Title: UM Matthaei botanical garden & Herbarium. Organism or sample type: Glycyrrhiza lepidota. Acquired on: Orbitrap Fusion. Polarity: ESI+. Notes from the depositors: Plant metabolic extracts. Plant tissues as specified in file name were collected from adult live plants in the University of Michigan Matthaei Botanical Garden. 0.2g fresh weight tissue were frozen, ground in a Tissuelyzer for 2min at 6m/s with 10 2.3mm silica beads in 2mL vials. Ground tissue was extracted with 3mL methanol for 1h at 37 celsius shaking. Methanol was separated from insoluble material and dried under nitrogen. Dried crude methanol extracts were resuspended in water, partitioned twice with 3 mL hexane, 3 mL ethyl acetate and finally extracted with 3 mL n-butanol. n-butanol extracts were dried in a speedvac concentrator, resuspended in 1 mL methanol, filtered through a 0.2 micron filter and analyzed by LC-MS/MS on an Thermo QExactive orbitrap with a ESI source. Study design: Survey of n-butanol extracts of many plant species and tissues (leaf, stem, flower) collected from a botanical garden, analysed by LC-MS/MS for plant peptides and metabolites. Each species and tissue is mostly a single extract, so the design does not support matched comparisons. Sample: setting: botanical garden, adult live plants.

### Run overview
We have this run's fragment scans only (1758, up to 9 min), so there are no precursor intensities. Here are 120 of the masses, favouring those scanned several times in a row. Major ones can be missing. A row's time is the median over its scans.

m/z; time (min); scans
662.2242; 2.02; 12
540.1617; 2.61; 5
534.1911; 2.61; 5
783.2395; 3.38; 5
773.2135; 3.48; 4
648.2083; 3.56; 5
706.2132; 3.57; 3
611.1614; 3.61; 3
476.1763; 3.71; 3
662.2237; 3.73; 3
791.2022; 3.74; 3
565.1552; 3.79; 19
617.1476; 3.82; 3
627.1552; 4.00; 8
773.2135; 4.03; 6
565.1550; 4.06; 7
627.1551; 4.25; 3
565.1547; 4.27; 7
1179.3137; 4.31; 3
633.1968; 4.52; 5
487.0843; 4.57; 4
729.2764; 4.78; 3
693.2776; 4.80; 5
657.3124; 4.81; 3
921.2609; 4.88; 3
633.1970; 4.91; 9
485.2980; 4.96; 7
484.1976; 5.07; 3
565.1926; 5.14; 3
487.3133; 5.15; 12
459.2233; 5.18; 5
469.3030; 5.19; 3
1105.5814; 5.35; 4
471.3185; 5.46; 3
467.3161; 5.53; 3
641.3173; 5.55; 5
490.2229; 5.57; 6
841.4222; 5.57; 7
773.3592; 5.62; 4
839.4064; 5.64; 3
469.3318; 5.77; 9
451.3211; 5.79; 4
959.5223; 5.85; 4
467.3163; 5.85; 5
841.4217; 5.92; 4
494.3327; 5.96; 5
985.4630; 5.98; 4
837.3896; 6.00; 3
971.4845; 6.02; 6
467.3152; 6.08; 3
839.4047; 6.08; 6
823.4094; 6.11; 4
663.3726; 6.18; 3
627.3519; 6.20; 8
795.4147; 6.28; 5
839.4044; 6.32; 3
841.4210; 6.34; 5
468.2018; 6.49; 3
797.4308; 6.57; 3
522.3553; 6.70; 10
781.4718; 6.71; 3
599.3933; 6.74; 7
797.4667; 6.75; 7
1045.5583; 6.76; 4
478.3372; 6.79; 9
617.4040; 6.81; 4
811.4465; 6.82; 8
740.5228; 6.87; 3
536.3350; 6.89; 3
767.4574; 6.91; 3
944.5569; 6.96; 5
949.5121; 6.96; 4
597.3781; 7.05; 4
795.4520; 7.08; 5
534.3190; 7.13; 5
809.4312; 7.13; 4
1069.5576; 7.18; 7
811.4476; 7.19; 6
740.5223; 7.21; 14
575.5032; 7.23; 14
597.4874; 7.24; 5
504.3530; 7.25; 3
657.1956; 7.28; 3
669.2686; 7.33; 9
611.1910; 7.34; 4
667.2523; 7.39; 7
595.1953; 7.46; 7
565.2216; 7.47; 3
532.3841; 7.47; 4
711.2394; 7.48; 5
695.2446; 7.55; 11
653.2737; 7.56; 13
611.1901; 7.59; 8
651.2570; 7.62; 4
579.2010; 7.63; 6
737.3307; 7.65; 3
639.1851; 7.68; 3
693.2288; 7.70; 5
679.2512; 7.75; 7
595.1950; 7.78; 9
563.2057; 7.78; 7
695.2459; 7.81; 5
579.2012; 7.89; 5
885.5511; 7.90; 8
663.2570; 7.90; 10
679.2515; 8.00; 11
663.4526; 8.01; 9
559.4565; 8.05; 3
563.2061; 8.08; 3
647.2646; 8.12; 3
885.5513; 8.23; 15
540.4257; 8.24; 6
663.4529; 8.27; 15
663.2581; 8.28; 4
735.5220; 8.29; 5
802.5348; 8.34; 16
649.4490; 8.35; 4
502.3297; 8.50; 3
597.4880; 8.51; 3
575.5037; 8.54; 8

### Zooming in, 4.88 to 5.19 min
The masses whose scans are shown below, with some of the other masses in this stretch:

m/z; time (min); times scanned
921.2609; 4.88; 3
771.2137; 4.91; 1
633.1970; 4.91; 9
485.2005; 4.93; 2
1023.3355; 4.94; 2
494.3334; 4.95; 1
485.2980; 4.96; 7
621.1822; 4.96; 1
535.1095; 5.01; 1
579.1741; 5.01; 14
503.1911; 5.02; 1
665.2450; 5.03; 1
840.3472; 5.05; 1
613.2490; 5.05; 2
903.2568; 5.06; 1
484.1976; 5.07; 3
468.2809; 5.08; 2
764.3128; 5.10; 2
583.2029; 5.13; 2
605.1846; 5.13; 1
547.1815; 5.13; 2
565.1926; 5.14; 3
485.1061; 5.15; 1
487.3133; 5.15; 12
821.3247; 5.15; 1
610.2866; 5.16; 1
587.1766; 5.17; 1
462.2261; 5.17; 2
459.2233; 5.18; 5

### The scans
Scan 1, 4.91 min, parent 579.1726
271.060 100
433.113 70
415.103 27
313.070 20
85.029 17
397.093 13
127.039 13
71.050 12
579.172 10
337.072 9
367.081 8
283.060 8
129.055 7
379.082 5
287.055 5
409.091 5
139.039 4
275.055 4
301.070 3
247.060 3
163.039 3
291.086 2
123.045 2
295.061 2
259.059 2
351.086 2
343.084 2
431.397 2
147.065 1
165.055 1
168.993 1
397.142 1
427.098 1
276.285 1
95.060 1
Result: Likely formula C27H30O14 ([M+H]+, ion C27H31O14+). (p = 0.98).
Fragment ions:
- 579.172 = precursor
- 433.113 = C21H21O10+
- 415.103 = C21H19O9+
- 397.093 = C21H17O8+
- 367.081 = C20H15O7+
- 337.072 = C19H13O6+
- 313.070 = C17H13O6+
- 287.055 = C15H11O6+
- 283.060 = C16H11O5+
- 271.060 = C15H11O5+
- 139.039 = C7H7O3+
- 129.055 = C6H9O3+
- 127.039 = C6H7O3+
- 85.029 = C4H5O2+
- 71.050 = C4H7O+
Chance of each structure for C27H30O14 [M+H]+:
- Vitexin-2''-O-rhamnoside, CC1OC(OC2C(c3c(O)cc(O)c4c(=O)cc(-c5ccc(O)cc5)oc34)OC(CO)C(O)C2O)C(O)C(O)C1O 15%
- other 85%

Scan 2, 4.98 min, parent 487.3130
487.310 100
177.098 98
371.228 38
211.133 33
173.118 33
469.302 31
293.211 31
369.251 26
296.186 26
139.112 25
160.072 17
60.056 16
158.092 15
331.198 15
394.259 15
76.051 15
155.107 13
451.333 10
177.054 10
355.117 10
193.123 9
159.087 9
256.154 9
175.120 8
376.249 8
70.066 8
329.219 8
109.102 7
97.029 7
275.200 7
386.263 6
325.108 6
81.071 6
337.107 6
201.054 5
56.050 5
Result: Neutral losses: H2O to 469.302. Low-mass fragments fit 173.118 C9H17O3+, 109.102 C8H13+, 97.029 C5H5O2+, 81.071 C6H9+, 70.066 C4H8N+. Ranked ion formulas (unconfirmed): C23H43N4O7+ 0.10. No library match.

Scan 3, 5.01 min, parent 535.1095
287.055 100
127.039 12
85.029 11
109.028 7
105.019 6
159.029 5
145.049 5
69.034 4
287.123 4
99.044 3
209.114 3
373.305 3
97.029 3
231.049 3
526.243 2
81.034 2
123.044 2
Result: Likely UNII-Y21Y84KXUM, O=C(O)CC(=O)OCC1OC(Oc2c(-c3ccc(O)cc3)oc3cc(O)cc(O)c3c2=O)C(O)C(O)C1O or a close isomer (C24H22O14, [M+H]+). (p = 0.76).
Fragment ions:
- 287.055 = C15H11O6+
- 159.029 = C6H7O5+
- 145.049 = C6H9O4+
- 127.039 = C6H7O3+
- 109.028 = C6H5O2+
- 105.019 = C3H5O4+
- 85.029 = C4H5O2+
- 69.034 = C4H5O+

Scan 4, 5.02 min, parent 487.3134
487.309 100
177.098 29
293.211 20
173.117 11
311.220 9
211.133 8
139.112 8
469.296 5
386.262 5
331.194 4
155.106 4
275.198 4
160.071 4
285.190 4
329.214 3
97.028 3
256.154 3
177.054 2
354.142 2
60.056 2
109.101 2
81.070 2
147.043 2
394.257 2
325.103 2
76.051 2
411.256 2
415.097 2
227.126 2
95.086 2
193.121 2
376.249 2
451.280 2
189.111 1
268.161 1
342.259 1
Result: Low-mass fragments fit 109.101 C8H13+, 95.086 C7H11+, 81.070 C6H9+. No formula scored well. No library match.

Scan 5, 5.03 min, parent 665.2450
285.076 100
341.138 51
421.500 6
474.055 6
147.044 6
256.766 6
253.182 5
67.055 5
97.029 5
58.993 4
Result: Ion formula C32H41O15+; adduct and structure open. This scan alone may not settle the call. (p = 0.90).
Fragment ions:
- 341.138 = C20H21O5+
- 285.076 = C16H13O5+
- 147.044 = C9H7O2+
- 97.029 = C5H5O2+
- 67.055 = C5H7+

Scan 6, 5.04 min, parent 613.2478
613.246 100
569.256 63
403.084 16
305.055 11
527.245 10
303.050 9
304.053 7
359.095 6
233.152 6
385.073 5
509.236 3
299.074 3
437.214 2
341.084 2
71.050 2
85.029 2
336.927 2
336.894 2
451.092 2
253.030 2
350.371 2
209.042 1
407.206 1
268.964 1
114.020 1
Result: Likely formula C27H42O14 ([M+Na]+, ion C27H42NaO14+). (p = 0.99).
Fragment ions:
- 613.246 = precursor
- 569.256 = C26H42NaO12+ loss of CO2
- 527.245 = C24H40NaO11+ loss of C3H2O3
- 403.084 = C14H20NaO12+
- 385.073 = C14H18NaO11+
- 359.095 = C13H20NaO10+
- 303.050 = C15H11O7+
- 299.074 = C11H16NaO8+
- 233.152 = C13H22NaO2+

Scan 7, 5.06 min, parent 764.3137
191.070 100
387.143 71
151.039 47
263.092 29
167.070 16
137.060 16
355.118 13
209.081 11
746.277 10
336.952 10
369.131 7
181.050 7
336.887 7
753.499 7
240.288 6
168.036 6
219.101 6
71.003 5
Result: Tentatively COc1cc(C2OC(c3cc(OC)c(OC(CO)C(O)c4ccc(OC5OC(CO)C(O)C(O)C5O)c(OC)c4)c(OC)c3)C3COCC23)ccc1O or a related isomer (C37H46O16, [M+NH4]+). (p = 0.52).
Fragment ions:
- 746.277 = C37H46O16+•
- 387.143 = C21H23O7+
- 369.131 = C21H21O6+
- 355.118 = C20H19O6+
- 263.092 = C14H15O5+
- 219.101 = C13H15O3+
- 209.081 = C11H13O4+
- 191.070 = C11H11O3+
- 181.050 = C9H9O4+
- 167.070 = C9H11O3+
- 151.039 = C8H7O3+
- 137.060 = C8H9O2+

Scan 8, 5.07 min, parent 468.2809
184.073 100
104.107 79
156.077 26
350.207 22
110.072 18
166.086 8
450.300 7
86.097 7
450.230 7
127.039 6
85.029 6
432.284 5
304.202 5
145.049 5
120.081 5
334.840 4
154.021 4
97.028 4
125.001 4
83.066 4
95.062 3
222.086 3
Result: Low-mass fragments fit 104.107 C5H14NO+, 86.097 C5H12N+, 85.029 C4H5O2+. Often a marker: 104.107 (choline); isomers are possible. No formula scored well. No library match.

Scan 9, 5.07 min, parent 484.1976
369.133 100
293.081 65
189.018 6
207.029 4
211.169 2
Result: Ranked ion formulas (unconfirmed): C26H30NO8+ 0.35. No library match.

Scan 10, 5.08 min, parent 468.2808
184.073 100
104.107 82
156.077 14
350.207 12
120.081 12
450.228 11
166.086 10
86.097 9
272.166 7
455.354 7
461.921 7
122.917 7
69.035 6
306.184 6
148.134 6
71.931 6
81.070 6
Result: Low-mass fragments fit 148.134 C7H18NO2+, 120.081 C8H10N+, 104.107 C5H14NO+, 86.097 C5H12N+, 81.070 C6H9+. Often a marker: 104.107 (choline); isomers are possible. No formula scored well. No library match.

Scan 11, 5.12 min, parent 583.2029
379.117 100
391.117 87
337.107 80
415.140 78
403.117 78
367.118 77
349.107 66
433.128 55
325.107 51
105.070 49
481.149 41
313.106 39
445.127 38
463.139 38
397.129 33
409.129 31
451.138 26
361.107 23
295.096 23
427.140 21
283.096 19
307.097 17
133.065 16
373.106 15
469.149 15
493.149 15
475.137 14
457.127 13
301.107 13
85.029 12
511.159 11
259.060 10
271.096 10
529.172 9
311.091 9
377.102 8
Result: Likely O=C(CCc1ccccc1)c1c(O)c(C2OC(CO)C(O)C(O)C2O)c(O)c(C2OC(CO)C(O)C(O)C2O)c1O (C27H34O14, [M+H]+). (p = 0.76).
Fragment ions:
- 529.172 = C27H29O11+ loss of 3 H2O
- 511.159 = C27H27O10+
- 493.149 = C27H25O9+
- 481.149 = C26H25O9+
- 469.149 = C25H25O9+
- 463.139 = C26H23O8+
- 451.138 = C25H23O8+
- 433.128 = C25H21O7+
- 415.140 = C22H23O8+
- 403.117 = C24H19O6+
- 325.107 = C19H17O5+
- 313.106 = C18H17O5+
- 311.091 = C18H15O5+
- 307.097 = C19H15O4+
- 301.107 = C17H17O5+
- 295.096 = C18H15O4+
- 283.096 = C17H15O4+
- 271.096 = C16H15O4+
- 259.060 = C14H11O5+
- 133.065 = C9H9O+ (piece *C(=O)CCc1ccccc1)
- 105.070 = C8H9+ (piece *CCc1ccccc1)
- 85.029 = C4H5O2+
Chance of each structure for C27H34O14 [M+H]+:
- O=C(CCc1ccccc1)c1c(O)c(C2OC(CO)C(O)C(O)C2O)c(O)c(C2OC(CO)C(O)C(O)C2O)c1O 76%
- other 24%

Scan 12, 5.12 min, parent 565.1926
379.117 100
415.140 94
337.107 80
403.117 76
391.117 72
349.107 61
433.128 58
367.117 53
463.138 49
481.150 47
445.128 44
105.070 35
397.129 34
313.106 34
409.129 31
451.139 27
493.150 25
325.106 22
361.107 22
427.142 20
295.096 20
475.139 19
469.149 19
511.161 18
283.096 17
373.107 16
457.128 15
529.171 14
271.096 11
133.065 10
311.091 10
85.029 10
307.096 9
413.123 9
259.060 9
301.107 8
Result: Appears at about the same time as scan 11, and the two masses fit one molecule, C27H34O14, as [M+H]+ there and [M+H-H2O]+ here. The ion is then C27H33O13+.
Fragment ions:
- 529.171 = C27H29O11+ loss of 2 H2O
- 511.161 = C27H27O10+ loss of 3 H2O
- 493.150 = C27H25O9+
- 481.150 = C26H25O9+
- 475.139 = C27H23O8+
- 469.149 = C25H25O9+
- 463.138 = C26H23O8+
- 451.139 = C25H23O8+
- 445.128 = C26H21O7+
- 433.128 = C25H21O7+
- 427.142 = C16H27O13+
- 415.140 = C22H23O8+
- 413.123 = C22H21O8+
- 403.117 = C24H19O6+
- 397.129 = C22H21O7+
- 367.117 = C21H19O6+
- 337.107 = C20H17O5+
- 325.106 = C19H17O5+
- 313.106 = C18H17O5+
- 311.091 = C18H15O5+
- 307.096 = C19H15O4+
- 301.107 = C17H17O5+
- 295.096 = C18H15O4+
- 283.096 = C17H15O4+
- 271.096 = C16H15O4+
- 259.060 = C14H11O5+
- 133.065 = C9H9O+
- 105.070 = C8H9+
- 85.029 = C4H5O2+
Chance of each structure for C27H34O14 [M+H-H2O]+:
- O=C(CCc1ccccc1)c1c(O)c(C2OC(CO)C(O)C(O)C2O)c(O)c(C2OC(CO)C(O)C(O)C2O)c1O 20%
- other 80%

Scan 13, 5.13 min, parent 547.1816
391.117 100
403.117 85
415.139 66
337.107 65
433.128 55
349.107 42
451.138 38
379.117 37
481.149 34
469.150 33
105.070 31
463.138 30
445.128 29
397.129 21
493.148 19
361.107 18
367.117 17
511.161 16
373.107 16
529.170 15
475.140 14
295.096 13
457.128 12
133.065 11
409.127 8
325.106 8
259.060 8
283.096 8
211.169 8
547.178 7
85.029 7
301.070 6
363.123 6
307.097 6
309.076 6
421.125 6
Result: Appears at about the same time as scan 11, and the two masses fit one molecule, C27H34O14, as [M+H]+ there and [M+H-2H2O]+ here. The ion is then C27H31O12+.
Fragment ions:
- 547.178 = precursor
- 529.170 = C27H29O11+ loss of H2O
- 511.161 = C27H27O10+ loss of 2 H2O
- 493.148 = C27H25O9+ loss of 3 H2O
- 481.149 = C26H25O9+
- 475.140 = C27H23O8+
- 469.150 = C25H25O9+ loss of C2H6O3
- 463.138 = C26H23O8+
- 457.128 = C27H21O7+
- 451.138 = C25H23O8+
- 445.128 = C26H21O7+
- 433.128 = C25H21O7+
- 415.139 = C22H23O8+
- 409.127 = C23H21O7+
- 403.117 = C24H19O6+
- 397.129 = C22H21O7+
- 379.117 = C22H19O6+
- 367.117 = C21H19O6+
- 349.107 = C21H17O5+
- 337.107 = C20H17O5+
- 325.106 = C19H17O5+
- 307.097 = C19H15O4+
- 295.096 = C18H15O4+
- 283.096 = C17H15O4+
- 105.070 = C8H9+

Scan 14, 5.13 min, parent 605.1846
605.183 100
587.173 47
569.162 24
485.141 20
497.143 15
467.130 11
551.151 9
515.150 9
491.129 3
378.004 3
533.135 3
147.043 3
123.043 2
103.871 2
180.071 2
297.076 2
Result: Elutes with scan 11, and together they fit one molecule, C27H34O14, as [M+H]+ there and [M+Na]+ here. That would make the ion C27H34NaO14+.
Fragment ions:
- 605.183 = precursor
- 587.173 = C27H32NaO13+ loss of H2O
- 515.150 = C24H28NaO11+ loss of C3H6O3
- 485.141 = C23H26NaO10+
- 467.130 = C23H24NaO9+
- 297.076 = C17H13O5+
- 147.043 = C9H7O2+
- 123.043 = C7H7O2+

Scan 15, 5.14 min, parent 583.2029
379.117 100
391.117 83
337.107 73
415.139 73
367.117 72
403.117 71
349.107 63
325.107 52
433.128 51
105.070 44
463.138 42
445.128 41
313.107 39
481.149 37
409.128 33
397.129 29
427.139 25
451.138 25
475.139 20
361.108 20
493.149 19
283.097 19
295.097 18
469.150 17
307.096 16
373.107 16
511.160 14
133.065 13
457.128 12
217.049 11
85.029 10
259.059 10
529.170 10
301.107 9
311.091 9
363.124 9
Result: Likely O=C(CCc1ccccc1)c1c(O)c(C2OC(CO)C(O)C(O)C2O)c(O)c(C2OC(CO)C(O)C(O)C2O)c1O (C27H34O14, [M+H]+). (p = 0.76). Class: Linear 1,3-diarylpropanoids.
Fragment ions:
- 529.170 = C27H29O11+ loss of 3 H2O
- 511.160 = C27H27O10+
- 493.149 = C27H25O9+
- 481.149 = C26H25O9+
- 469.150 = C25H25O9+
- 463.138 = C26H23O8+
- 451.138 = C25H23O8+
- 433.128 = C25H21O7+
- 415.139 = C22H23O8+
- 403.117 = C24H19O6+
- 325.107 = C19H17O5+
- 313.107 = C18H17O5+
- 311.091 = C18H15O5+
- 307.096 = C19H15O4+
- 301.107 = C17H17O5+
- 295.097 = C18H15O4+
- 283.097 = C17H15O4+
- 259.059 = C14H11O5+
- 217.049 = C12H9O4+
- 133.065 = C9H9O+ (piece *C(=O)CCc1ccccc1)
- 105.070 = C8H9+ (piece *CCc1ccccc1)
- 85.029 = C4H5O2+
Chance of each structure for C27H34O14 [M+H]+:
- O=C(CCc1ccccc1)c1c(O)c(C2OC(CO)C(O)C(O)C2O)c(O)c(C2OC(CO)C(O)C(O)C2O)c1O 76%
- other 24%

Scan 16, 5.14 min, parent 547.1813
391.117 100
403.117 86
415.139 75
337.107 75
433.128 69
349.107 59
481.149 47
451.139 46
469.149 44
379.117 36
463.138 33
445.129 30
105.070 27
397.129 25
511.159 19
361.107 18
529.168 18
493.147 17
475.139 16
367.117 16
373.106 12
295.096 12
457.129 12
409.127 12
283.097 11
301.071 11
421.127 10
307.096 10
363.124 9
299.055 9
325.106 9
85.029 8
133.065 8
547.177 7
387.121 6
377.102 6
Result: Appears at about the same time as scan 11, and together they fit one molecule, C27H34O14, as [M+H]+ there and [M+H-2H2O]+ here. So this ion is probably C27H31O12+.
Fragment ions:
- 547.177 = precursor
- 511.159 = C27H27O10+ loss of 2 H2O
- 493.147 = C27H25O9+ loss of 3 H2O
- 481.149 = C26H25O9+
- 475.139 = C27H23O8+
- 469.149 = C25H25O9+ loss of C2H6O3
- 463.138 = C26H23O8+
- 457.129 = C27H21O7+
- 451.139 = C25H23O8+
- 445.129 = C26H21O7+
- 433.128 = C25H21O7+
- 415.139 = C22H23O8+
- 409.127 = C23H21O7+
- 403.117 = C24H19O6+
- 397.129 = C22H21O7+
- 387.121 = C24H19O5+
- 379.117 = C22H19O6+
- 367.117 = C21H19O6+
- 349.107 = C21H17O5+
- 337.107 = C20H17O5+
- 325.106 = C19H17O5+
- 307.096 = C19H15O4+
- 295.096 = C18H15O4+
- 283.097 = C17H15O4+
- 105.070 = C8H9+

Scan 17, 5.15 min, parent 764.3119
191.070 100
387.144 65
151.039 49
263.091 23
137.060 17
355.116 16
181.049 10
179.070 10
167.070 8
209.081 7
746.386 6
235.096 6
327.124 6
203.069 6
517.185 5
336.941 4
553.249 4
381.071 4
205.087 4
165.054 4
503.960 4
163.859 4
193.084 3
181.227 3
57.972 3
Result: Tentatively COc1cc(C2OC(c3cc(OC)c(OC(CO)C(O)c4ccc(OC5OC(CO)C(O)C(O)C5O)c(OC)c4)c(OC)c3)C3COCC23)ccc1O or a related isomer (C37H46O16, [M+NH4]+). (p = 0.52).
Fragment ions:
- 553.249 = C24H41O14+
- 387.144 = C21H23O7+
- 355.116 = C20H19O6+
- 327.124 = C19H19O5+
- 263.091 = C14H15O5+
- 235.096 = C13H15O4+
- 209.081 = C11H13O4+
- 203.069 = C12H11O3+
- 191.070 = C11H11O3+
- 181.049 = C9H9O4+
- 179.070 = C10H11O3+
- 167.070 = C9H11O3+
- 151.039 = C8H7O3+
- 137.060 = C8H9O2+

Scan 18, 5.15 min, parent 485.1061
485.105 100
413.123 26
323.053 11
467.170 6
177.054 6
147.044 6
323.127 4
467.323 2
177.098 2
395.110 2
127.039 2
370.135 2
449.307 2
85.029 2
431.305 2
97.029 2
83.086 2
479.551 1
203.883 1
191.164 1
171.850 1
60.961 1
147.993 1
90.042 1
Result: Likely formula C22H22O11 ([M+Na]+, ion C22H22NaO11+). (p = 0.70).
Fragment ions:
- 485.105 = precursor
- 395.110 = C20H20NaO7+ loss of C2H2O4
- 323.053 = C16H12NaO6+
- 177.054 = C10H9O3+
- 147.044 = C9H7O2+
- 127.039 = C6H7O3+
- 97.029 = C5H5O2+
- 85.029 = C4H5O2+
- 83.086 = C6H11+
Chance of each structure for C22H22O11 [M+Na]+:
- Tectoridin, COc1c(OC2OC(CO)C(O)C(O)C2O)cc2occ(-c3ccc(O)cc3)c(=O)c2c1O 19%
- other 81%

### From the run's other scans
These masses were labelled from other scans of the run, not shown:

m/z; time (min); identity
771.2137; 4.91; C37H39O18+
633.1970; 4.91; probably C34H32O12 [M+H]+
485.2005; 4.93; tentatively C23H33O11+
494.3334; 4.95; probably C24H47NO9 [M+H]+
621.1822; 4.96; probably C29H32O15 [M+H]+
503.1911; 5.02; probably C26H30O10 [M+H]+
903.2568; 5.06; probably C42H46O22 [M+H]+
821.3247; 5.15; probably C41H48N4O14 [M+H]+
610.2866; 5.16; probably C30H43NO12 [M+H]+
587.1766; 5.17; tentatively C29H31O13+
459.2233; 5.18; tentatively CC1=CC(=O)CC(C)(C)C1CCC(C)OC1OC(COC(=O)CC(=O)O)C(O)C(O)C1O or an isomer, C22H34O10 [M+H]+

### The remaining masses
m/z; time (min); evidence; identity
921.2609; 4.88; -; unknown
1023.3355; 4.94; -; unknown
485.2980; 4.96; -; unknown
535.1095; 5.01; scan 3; likely UNII-Y21Y84KXUM or an isomer, C24H22O14 [M+H]+
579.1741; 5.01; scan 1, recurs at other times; probably C27H30O14 [M+H]+ (perhaps background, or a peak's tail)
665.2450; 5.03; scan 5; probably C32H41O15+
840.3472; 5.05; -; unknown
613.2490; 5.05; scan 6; probably C27H42O14 [M+Na]+
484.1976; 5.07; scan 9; unknown
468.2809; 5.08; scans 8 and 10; unknown
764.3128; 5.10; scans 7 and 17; tentatively COc1cc(C2OC(c3cc(OC)c(OC(CO)C(O)c4ccc(OC5OC(CO)C(O)C(O)C5O)c(OC)c4)c(OC)c3)C3COCC23)ccc1O or an isomer, C37H46O16 [M+NH4]+
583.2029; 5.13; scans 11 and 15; likely O=C(CCc1ccccc1)c1c(O)c(C2OC(CO)C(O)C(O)C2O)c(O)c(C2OC(CO)C(O)C(O)C2O)c1O, C27H34O14 [M+H]+
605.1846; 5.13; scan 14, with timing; probably [M+Na]+ of the molecule that gives 583.2029 (C27H34O14)
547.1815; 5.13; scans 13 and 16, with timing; probably [M+H-2H2O]+ of the molecule that gives 583.2029 (C27H34O14)
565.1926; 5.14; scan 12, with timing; probably [M+H-H2O]+ of the molecule that gives 583.2029 (C27H34O14)
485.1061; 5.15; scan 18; probably C22H22O11 [M+Na]+
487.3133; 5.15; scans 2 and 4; unknown
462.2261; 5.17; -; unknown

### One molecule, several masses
- At 5.13 min, 4 masses probably come from one molecule, likely O=C(CCc1ccccc1)c1c(O)c(C2OC(CO)C(O)C(O)C2O)c(O)c(C2OC(CO)C(O)C(O)C2O)c1O (C27H34O14): 583.2029 [M+H]+, 605.1846 [M+Na]+, 565.1926 [M+H-H2O]+ and 547.1815 [M+H-2H2O]+.